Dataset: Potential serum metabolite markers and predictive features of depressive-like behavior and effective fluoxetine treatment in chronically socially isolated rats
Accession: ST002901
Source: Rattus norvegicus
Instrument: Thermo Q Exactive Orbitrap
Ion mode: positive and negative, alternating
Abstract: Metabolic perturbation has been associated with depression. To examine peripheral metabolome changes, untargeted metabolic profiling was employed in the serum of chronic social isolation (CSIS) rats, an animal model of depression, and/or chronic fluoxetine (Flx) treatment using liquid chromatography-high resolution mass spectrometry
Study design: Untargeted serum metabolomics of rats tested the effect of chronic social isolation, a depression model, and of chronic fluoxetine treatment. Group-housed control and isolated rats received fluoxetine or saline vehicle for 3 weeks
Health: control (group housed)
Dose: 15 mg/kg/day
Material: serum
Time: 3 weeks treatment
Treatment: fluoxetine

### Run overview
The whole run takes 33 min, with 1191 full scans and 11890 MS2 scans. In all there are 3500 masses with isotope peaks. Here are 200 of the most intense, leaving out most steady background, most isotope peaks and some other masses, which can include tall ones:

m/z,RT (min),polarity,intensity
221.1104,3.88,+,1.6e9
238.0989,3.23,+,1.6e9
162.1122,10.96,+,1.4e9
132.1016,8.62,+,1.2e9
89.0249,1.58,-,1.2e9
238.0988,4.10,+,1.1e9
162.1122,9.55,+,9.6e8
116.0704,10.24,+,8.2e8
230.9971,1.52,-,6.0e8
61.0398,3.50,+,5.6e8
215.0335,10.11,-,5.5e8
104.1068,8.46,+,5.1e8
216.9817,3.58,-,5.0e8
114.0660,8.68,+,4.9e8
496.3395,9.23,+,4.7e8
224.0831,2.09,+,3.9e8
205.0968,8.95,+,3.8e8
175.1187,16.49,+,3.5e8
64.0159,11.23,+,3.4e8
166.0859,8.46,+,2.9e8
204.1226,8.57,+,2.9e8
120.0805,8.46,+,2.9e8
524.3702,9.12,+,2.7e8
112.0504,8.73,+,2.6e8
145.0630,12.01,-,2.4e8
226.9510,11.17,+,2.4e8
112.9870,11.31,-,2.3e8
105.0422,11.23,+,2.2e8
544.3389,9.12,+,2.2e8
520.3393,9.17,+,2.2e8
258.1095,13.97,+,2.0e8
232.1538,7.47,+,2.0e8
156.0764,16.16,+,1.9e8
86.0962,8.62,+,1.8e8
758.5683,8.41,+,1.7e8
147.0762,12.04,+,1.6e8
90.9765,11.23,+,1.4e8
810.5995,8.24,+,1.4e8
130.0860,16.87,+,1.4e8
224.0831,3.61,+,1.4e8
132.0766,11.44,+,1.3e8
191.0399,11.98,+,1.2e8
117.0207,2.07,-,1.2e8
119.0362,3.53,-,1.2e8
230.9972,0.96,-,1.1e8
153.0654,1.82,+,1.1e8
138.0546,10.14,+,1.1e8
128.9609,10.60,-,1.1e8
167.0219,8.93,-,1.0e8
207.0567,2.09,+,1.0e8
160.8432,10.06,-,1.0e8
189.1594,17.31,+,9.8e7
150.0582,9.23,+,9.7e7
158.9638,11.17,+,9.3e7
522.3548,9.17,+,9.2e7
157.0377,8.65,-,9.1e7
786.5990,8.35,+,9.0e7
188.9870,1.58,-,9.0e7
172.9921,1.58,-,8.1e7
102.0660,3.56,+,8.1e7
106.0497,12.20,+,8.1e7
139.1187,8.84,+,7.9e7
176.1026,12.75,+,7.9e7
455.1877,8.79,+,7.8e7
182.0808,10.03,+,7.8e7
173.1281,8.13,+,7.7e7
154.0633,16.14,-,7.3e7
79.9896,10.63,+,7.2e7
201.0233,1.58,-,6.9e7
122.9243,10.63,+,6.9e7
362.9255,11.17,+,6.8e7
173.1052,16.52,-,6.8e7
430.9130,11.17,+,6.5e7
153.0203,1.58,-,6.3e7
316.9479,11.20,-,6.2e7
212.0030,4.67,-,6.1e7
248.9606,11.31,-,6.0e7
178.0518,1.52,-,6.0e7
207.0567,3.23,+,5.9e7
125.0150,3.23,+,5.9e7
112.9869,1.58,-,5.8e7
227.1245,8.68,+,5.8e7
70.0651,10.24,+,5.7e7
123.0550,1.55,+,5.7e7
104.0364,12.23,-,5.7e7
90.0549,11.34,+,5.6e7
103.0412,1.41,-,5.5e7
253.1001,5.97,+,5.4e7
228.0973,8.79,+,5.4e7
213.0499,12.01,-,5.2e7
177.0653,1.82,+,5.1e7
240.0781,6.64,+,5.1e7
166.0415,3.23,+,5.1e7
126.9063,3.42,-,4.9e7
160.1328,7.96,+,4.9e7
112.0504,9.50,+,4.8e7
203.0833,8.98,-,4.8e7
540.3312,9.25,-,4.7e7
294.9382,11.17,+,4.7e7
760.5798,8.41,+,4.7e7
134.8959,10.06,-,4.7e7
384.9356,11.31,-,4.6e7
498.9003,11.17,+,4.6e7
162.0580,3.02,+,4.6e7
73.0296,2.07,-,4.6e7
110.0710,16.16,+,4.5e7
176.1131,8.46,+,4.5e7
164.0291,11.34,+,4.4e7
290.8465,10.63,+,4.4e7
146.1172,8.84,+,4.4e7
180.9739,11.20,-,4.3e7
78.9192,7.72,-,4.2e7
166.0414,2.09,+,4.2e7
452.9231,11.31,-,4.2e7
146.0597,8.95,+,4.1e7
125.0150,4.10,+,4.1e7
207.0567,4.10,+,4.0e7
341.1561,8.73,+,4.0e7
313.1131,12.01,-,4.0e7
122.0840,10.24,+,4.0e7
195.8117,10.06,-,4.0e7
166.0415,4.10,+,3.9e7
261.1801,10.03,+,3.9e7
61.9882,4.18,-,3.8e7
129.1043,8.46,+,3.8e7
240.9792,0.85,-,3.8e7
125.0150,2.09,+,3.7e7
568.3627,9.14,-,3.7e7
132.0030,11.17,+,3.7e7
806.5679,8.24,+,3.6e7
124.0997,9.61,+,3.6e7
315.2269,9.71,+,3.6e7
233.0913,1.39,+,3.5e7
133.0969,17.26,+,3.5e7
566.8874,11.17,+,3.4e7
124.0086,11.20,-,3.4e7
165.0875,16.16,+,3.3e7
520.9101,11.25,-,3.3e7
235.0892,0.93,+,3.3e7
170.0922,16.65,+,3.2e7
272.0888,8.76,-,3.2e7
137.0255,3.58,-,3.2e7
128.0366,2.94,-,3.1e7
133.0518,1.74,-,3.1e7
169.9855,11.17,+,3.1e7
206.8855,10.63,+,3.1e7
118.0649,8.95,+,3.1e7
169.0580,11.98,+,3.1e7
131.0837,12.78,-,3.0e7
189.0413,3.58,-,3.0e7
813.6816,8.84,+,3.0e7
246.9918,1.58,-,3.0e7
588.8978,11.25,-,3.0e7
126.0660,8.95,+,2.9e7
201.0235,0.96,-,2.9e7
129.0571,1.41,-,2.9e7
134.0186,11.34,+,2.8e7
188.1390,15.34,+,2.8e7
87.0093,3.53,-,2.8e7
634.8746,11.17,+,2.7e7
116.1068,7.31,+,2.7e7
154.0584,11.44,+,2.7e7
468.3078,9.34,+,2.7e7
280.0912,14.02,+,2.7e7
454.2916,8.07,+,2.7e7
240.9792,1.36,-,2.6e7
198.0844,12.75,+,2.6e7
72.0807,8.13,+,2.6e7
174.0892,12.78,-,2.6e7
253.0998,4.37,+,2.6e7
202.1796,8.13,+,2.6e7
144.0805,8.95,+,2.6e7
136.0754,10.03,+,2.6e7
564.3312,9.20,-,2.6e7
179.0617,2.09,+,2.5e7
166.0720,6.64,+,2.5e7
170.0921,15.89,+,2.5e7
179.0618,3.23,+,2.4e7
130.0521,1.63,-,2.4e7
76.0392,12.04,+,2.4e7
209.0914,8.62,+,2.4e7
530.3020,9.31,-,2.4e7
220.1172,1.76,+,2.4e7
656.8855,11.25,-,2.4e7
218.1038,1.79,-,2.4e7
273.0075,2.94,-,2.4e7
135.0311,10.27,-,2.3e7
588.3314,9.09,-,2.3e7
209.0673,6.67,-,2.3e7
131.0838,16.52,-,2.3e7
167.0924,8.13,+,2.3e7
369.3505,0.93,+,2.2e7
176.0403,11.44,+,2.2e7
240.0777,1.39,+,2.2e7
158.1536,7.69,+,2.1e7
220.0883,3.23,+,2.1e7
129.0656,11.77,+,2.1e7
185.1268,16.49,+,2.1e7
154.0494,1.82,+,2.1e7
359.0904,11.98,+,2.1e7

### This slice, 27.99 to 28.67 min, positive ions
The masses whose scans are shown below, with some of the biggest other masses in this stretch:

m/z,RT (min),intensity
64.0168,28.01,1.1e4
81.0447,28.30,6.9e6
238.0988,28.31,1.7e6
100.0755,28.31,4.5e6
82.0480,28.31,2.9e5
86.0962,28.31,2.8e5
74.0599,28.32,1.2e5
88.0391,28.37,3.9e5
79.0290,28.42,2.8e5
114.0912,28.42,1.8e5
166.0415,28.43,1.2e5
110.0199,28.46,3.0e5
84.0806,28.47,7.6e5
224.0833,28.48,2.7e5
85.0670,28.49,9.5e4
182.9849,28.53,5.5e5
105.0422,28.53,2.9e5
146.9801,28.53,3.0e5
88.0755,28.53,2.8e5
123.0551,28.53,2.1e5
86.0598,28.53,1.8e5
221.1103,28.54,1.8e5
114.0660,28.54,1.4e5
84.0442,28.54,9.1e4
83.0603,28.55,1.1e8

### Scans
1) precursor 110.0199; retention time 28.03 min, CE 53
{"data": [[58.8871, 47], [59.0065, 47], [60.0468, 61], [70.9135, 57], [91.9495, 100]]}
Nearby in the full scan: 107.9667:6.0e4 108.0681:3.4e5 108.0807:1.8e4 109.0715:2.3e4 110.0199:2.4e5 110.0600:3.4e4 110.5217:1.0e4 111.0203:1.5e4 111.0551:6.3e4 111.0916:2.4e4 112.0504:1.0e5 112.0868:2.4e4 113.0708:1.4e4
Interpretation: Reads as inorganic or metal-containing ion.

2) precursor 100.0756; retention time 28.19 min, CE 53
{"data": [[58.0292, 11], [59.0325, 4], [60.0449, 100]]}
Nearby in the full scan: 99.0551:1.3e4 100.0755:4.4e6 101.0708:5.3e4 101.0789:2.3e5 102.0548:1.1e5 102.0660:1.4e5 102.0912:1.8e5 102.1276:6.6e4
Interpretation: The ion is C5H10NO+.
Peak assignments:
- 60.0449 C2H6NO+
- 58.0292 C2H4NO+

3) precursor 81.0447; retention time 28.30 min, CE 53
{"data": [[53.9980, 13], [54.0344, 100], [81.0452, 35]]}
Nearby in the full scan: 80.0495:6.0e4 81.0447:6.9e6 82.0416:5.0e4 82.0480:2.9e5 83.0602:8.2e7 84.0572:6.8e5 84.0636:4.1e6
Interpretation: C4H5N2+; most likely C4H4N2 as [M+H]+. No structure assigned.
Peak assignments:
- 81.0452 C4H5N2+ (precursor)
- 54.0344 C3H4N+
Ranked candidates for C4H4N2 [M+H]+:
- Pyrimidine, c1cncnc1, p=0.37
- Pyrazine, c1cnccn1, p=0.14
- Pyridazine, c1ccnnc1, p=0.05
- something else, p=0.44

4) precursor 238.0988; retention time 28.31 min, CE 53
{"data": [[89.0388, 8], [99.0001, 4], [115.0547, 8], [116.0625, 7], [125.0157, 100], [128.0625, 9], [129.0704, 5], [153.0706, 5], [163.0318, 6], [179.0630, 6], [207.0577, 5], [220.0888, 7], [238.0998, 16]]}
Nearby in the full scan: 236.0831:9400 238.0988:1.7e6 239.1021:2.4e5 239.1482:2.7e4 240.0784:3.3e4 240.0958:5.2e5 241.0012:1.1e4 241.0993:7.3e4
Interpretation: C13H16ClNO, seen as [M+H]+. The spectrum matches Ketamine, CNC1(c2ccccc2Cl)CCCCC1=O (MSI level 2). Compound class: Benzenoids > Benzene and substituted derivatives.
Peak assignments:
- 238.0998 C13H17ClNO+ (precursor)
- 163.0318 C10H8Cl+
- 129.0704 C10H9+
- 125.0157 C7H6Cl+ chlorobenzyl
- 115.0547 C9H7+
- 99.0001 C5H4Cl+
- 89.0388 C7H5+

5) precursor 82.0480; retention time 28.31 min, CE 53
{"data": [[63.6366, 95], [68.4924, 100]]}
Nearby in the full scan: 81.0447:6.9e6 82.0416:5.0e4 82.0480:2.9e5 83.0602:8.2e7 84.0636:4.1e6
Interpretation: Best ion formula, uncertain: C4H5N2+. The selected precursor is its M+1 isotope peak.

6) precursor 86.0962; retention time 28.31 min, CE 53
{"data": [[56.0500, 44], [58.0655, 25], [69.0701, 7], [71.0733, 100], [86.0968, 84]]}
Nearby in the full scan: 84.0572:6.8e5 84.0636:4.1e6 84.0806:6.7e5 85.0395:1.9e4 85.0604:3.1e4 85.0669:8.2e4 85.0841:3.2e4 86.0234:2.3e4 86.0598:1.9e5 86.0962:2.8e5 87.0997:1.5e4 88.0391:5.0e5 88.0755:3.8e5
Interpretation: The ion is C5H12N+. Class: Organonitrogen compounds.
Peak assignments:
- 86.0968 C5H12N+ (precursor)
- 69.0701 C5H9+
- 58.0655 C3H8N+
- 56.0500 C3H6N+

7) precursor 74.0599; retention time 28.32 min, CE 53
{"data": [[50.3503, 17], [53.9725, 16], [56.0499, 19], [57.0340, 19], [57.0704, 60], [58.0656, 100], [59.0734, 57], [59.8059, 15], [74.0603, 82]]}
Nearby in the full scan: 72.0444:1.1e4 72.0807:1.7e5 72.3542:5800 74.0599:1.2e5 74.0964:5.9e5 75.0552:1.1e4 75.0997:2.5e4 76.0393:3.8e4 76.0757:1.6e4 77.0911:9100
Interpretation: C3H8NO+; most likely C3H7NO as [M+H]+. No structure assigned. The spectrum may be mixed.

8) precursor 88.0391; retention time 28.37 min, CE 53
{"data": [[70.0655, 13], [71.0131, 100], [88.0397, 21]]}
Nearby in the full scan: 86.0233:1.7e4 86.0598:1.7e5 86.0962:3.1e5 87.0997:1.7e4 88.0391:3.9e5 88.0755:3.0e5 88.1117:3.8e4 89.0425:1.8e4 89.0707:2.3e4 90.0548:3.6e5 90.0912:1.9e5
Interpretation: The ion is C3H6NO2+.
Peak assignments:
- 88.0397 C3H6NO2+ (precursor)
- 71.0131 C3H3O2+

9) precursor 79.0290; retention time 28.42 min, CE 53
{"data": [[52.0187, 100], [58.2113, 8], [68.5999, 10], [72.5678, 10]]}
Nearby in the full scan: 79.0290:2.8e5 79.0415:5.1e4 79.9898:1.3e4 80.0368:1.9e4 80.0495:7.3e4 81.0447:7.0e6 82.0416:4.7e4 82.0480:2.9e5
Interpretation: C4H3N2+; most likely C4H2N2 as [M+H]+. No structure assigned. This scan alone may not settle the call.
Peak assignments:
- 52.0187 C3H2N+

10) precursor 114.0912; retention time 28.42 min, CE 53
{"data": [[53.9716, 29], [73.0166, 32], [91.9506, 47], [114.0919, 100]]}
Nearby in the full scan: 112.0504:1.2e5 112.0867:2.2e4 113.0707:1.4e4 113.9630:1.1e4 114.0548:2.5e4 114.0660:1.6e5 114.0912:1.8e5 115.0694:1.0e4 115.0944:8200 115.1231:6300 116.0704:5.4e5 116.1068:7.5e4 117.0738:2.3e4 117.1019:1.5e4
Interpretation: The ion is C6H12NO+. The spectrum may be mixed.

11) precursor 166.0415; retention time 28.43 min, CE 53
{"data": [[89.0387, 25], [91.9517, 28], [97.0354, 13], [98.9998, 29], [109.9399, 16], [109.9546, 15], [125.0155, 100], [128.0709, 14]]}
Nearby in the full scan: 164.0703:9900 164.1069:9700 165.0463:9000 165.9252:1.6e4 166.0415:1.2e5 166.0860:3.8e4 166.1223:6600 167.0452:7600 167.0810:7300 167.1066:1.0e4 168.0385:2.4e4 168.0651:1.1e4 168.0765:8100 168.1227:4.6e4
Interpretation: The ion is C9H9ClN+. Class: Benzene and substituted derivatives. This scan alone may not settle the call.
Peak assignments:
- 125.0155 C7H6Cl+
- 98.9998 C5H4Cl+
- 89.0387 C7H5+

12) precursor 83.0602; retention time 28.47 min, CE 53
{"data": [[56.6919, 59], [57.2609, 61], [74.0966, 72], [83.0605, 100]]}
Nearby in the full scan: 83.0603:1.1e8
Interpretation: The ion is C4H7N2+. This scan alone may not settle the call. Some main peaks are unassigned, so the spectrum may be mixed.

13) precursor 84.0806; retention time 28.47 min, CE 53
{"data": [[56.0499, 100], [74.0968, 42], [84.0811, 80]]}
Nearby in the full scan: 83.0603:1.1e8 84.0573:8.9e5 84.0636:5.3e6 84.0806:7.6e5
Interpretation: The ion is C5H10N+.
Peak assignments:
- 84.0811 C5H10N+ (precursor)
- 56.0499 C3H6N+
Ranked candidates for C5H11NO [M+H-H2O]+:
- N-Butylformamide, CCCCNC=O, p=0.17
- Diethylformamide, CCN(C=O)CC, p=0.03
- something else, p=0.80

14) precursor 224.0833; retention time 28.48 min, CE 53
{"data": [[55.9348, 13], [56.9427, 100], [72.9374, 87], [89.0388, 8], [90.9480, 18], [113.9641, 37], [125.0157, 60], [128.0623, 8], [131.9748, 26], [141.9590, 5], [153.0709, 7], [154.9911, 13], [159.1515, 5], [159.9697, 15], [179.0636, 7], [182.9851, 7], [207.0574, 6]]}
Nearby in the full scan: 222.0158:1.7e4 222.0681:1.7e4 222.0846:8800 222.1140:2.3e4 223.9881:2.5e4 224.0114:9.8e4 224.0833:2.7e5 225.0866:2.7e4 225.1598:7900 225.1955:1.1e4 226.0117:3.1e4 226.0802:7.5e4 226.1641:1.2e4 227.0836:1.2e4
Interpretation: Unknown.

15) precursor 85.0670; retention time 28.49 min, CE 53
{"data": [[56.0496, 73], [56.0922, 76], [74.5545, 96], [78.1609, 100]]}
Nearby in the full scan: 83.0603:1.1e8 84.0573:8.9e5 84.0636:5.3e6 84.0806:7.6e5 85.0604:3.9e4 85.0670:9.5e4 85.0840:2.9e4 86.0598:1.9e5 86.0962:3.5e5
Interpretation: The ion is C4H7N2+. The selected precursor is its M+2 isotope peak.

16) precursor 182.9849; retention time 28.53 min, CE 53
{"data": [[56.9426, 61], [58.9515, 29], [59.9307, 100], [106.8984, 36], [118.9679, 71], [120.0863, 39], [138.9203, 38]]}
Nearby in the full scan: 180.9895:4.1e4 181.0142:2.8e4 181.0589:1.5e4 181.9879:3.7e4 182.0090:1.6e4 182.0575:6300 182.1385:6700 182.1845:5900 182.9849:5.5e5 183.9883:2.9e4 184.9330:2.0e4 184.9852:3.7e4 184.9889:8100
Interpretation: Reads as inorganic or metal-containing ion. This scan alone may not settle the call.

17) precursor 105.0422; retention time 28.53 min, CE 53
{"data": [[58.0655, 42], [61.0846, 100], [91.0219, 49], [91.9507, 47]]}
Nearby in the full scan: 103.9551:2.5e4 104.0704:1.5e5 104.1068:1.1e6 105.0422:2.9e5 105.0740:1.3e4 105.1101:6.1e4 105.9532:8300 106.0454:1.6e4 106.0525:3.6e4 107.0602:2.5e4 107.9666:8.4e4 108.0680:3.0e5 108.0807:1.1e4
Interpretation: Best ion formula, uncertain: C4H6N2Na+. This ion alone may not settle the call. Some main peaks are unassigned, so the spectrum may be mixed.

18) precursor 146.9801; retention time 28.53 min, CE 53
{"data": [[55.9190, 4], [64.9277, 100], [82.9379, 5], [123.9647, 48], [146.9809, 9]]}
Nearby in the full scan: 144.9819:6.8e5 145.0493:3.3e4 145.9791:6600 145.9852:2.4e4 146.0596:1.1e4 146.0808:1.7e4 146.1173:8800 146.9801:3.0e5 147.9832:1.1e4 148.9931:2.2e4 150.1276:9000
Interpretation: Reads as inorganic or metal-containing ion.

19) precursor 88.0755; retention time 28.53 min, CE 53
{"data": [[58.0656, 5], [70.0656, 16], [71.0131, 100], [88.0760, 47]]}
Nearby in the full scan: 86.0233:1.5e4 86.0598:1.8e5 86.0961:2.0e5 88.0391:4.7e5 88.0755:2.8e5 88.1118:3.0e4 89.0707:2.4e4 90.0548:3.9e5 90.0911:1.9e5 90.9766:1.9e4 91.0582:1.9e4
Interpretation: C4H10NO+; most likely C4H9NO as [M+H]+. No structure assigned. Some main peaks are unassigned, so the spectrum may be mixed. The spectrum may be mixed.

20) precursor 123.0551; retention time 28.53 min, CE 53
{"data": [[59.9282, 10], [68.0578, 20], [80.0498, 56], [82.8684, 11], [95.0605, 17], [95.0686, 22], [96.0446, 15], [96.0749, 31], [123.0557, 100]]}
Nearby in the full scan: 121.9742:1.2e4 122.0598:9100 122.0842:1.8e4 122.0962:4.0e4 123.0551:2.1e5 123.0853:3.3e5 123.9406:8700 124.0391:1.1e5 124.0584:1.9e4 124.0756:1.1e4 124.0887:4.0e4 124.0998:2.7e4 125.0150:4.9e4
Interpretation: Best structure, with high confidence: Nicotinamide, NC(=O)c1cccnc1 (C6H6N2O, [M+H]+). The spectrum may be mixed.

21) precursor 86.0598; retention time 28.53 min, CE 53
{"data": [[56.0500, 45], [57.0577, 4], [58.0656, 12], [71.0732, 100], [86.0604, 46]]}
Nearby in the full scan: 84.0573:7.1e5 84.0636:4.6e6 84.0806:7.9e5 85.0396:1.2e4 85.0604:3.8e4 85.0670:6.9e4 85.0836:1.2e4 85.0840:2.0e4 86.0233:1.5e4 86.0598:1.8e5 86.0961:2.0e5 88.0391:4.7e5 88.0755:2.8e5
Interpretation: C4H8NO+; most likely C4H7NO as [M+H]+. No structure assigned. The spectrum may be mixed.

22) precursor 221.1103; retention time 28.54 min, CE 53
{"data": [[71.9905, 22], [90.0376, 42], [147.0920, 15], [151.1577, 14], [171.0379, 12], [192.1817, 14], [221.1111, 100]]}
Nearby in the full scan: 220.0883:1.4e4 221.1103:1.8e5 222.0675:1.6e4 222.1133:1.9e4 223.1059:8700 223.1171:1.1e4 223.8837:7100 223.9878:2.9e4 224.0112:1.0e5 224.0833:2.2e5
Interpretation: Tentatively Xylazine, Cc1cccc(C)c1NC1=NCCCS1 (C12H16N2S, [M+H]+). Class: Benzene and substituted derivatives.
Peak assignments:
- 221.1111 C12H17N2S+ (precursor)
- 147.0920 C9H11N2+
- 90.0376 C3H8NS+
- 71.9905 C2H2NS+
Ranked candidates for C12H16N2S [M+H]+:
- Xylazine, Cc1cccc(C)c1NC1=NCCCS1, p=0.64
- something else, p=0.36

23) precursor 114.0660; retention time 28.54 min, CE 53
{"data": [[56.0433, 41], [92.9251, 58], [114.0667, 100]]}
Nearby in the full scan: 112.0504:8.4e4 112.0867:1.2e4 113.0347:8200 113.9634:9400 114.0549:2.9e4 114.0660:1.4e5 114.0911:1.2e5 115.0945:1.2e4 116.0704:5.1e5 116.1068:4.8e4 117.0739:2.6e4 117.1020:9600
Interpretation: Best ion formula, uncertain: C4H8N3O+. This scan alone may not settle the call. The spectrum may be mixed.

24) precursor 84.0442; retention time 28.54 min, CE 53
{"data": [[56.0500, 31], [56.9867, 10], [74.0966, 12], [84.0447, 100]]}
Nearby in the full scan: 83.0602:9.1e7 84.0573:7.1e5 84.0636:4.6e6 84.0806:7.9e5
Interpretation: Best ion formula, uncertain: C4H6NO+. The spectrum may be mixed.
Peak assignments:
- 84.0447 C4H6NO+ (precursor)
- 56.0500 C3H6N+

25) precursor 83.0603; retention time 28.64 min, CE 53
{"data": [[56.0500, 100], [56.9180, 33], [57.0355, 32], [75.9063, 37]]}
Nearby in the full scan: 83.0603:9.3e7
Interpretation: C4H7N2+; most likely C4H6N2 as [M+H]+. No structure assigned. Some main peaks are unassigned, so the spectrum may be mixed.

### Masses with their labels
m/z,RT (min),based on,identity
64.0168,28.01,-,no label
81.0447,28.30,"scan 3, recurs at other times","probably C4H4N2 [M+H]+ (perhaps background, or a peak's tail)"
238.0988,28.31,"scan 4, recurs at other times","putatively Ketamine, C13H16ClNO [M+H]+ (perhaps background, or a peak's tail)"
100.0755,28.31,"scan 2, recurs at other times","C5H10NO+ (perhaps background, or a peak's tail)"
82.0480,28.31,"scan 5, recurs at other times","perhaps an isotope peak of C4H5N2+ (perhaps background, or a peak's tail)"
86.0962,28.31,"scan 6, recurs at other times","C5H12N+ (perhaps background, or a peak's tail)"
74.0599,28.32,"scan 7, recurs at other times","probably C3H7NO [M+H]+ (the spectrum may be mixed) (perhaps background, or a peak's tail)"
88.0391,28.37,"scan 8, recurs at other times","C3H6NO2+ (perhaps background, or a peak's tail)"
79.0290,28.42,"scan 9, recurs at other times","probably C4H2N2 [M+H]+ (perhaps background, or a peak's tail)"
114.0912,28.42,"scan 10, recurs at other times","probably C6H12NO+ (the spectrum may be mixed) (perhaps background, or a peak's tail)"
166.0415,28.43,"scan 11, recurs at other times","probably C9H9ClN+ (perhaps background, or a peak's tail)"
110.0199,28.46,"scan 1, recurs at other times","probably an inorganic or metal-containing ion (perhaps background, or a peak's tail)"
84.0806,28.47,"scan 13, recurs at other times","C5H10N+ (perhaps background, or a peak's tail)"
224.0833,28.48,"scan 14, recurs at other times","no label (perhaps background, or a peak's tail)"
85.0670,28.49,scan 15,perhaps an isotope peak of C4H7N2+
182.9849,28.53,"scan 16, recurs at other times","probably an inorganic or metal-containing ion (perhaps background, or a peak's tail)"
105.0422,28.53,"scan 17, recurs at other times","tentatively C4H6N2Na+ (the spectrum may be mixed) (perhaps background, or a peak's tail)"
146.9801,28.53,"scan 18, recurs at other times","probably an inorganic or metal-containing ion (perhaps background, or a peak's tail)"
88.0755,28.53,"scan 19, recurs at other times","probably C4H9NO [M+H]+ (the spectrum may be mixed) (perhaps background, or a peak's tail)"
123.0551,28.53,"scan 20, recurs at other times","likely Nicotinamide, C6H6N2O [M+H]+ (the spectrum may be mixed) (perhaps background, or a peak's tail)"
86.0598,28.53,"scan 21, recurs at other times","probably C4H7NO [M+H]+ (the spectrum may be mixed) (perhaps background, or a peak's tail)"
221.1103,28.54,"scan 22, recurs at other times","tentatively Xylazine, C12H16N2S [M+H]+ (perhaps background, or a peak's tail)"
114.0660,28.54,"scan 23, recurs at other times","tentatively C4H8N3O+ (the spectrum may be mixed) (perhaps background, or a peak's tail)"
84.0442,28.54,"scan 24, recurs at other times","tentatively C4H6NO+ (the spectrum may be mixed) (perhaps background, or a peak's tail)"
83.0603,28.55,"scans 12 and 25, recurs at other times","probably C4H6N2 [M+H]+ (the spectrum may be mixed) (perhaps background, or a peak's tail)"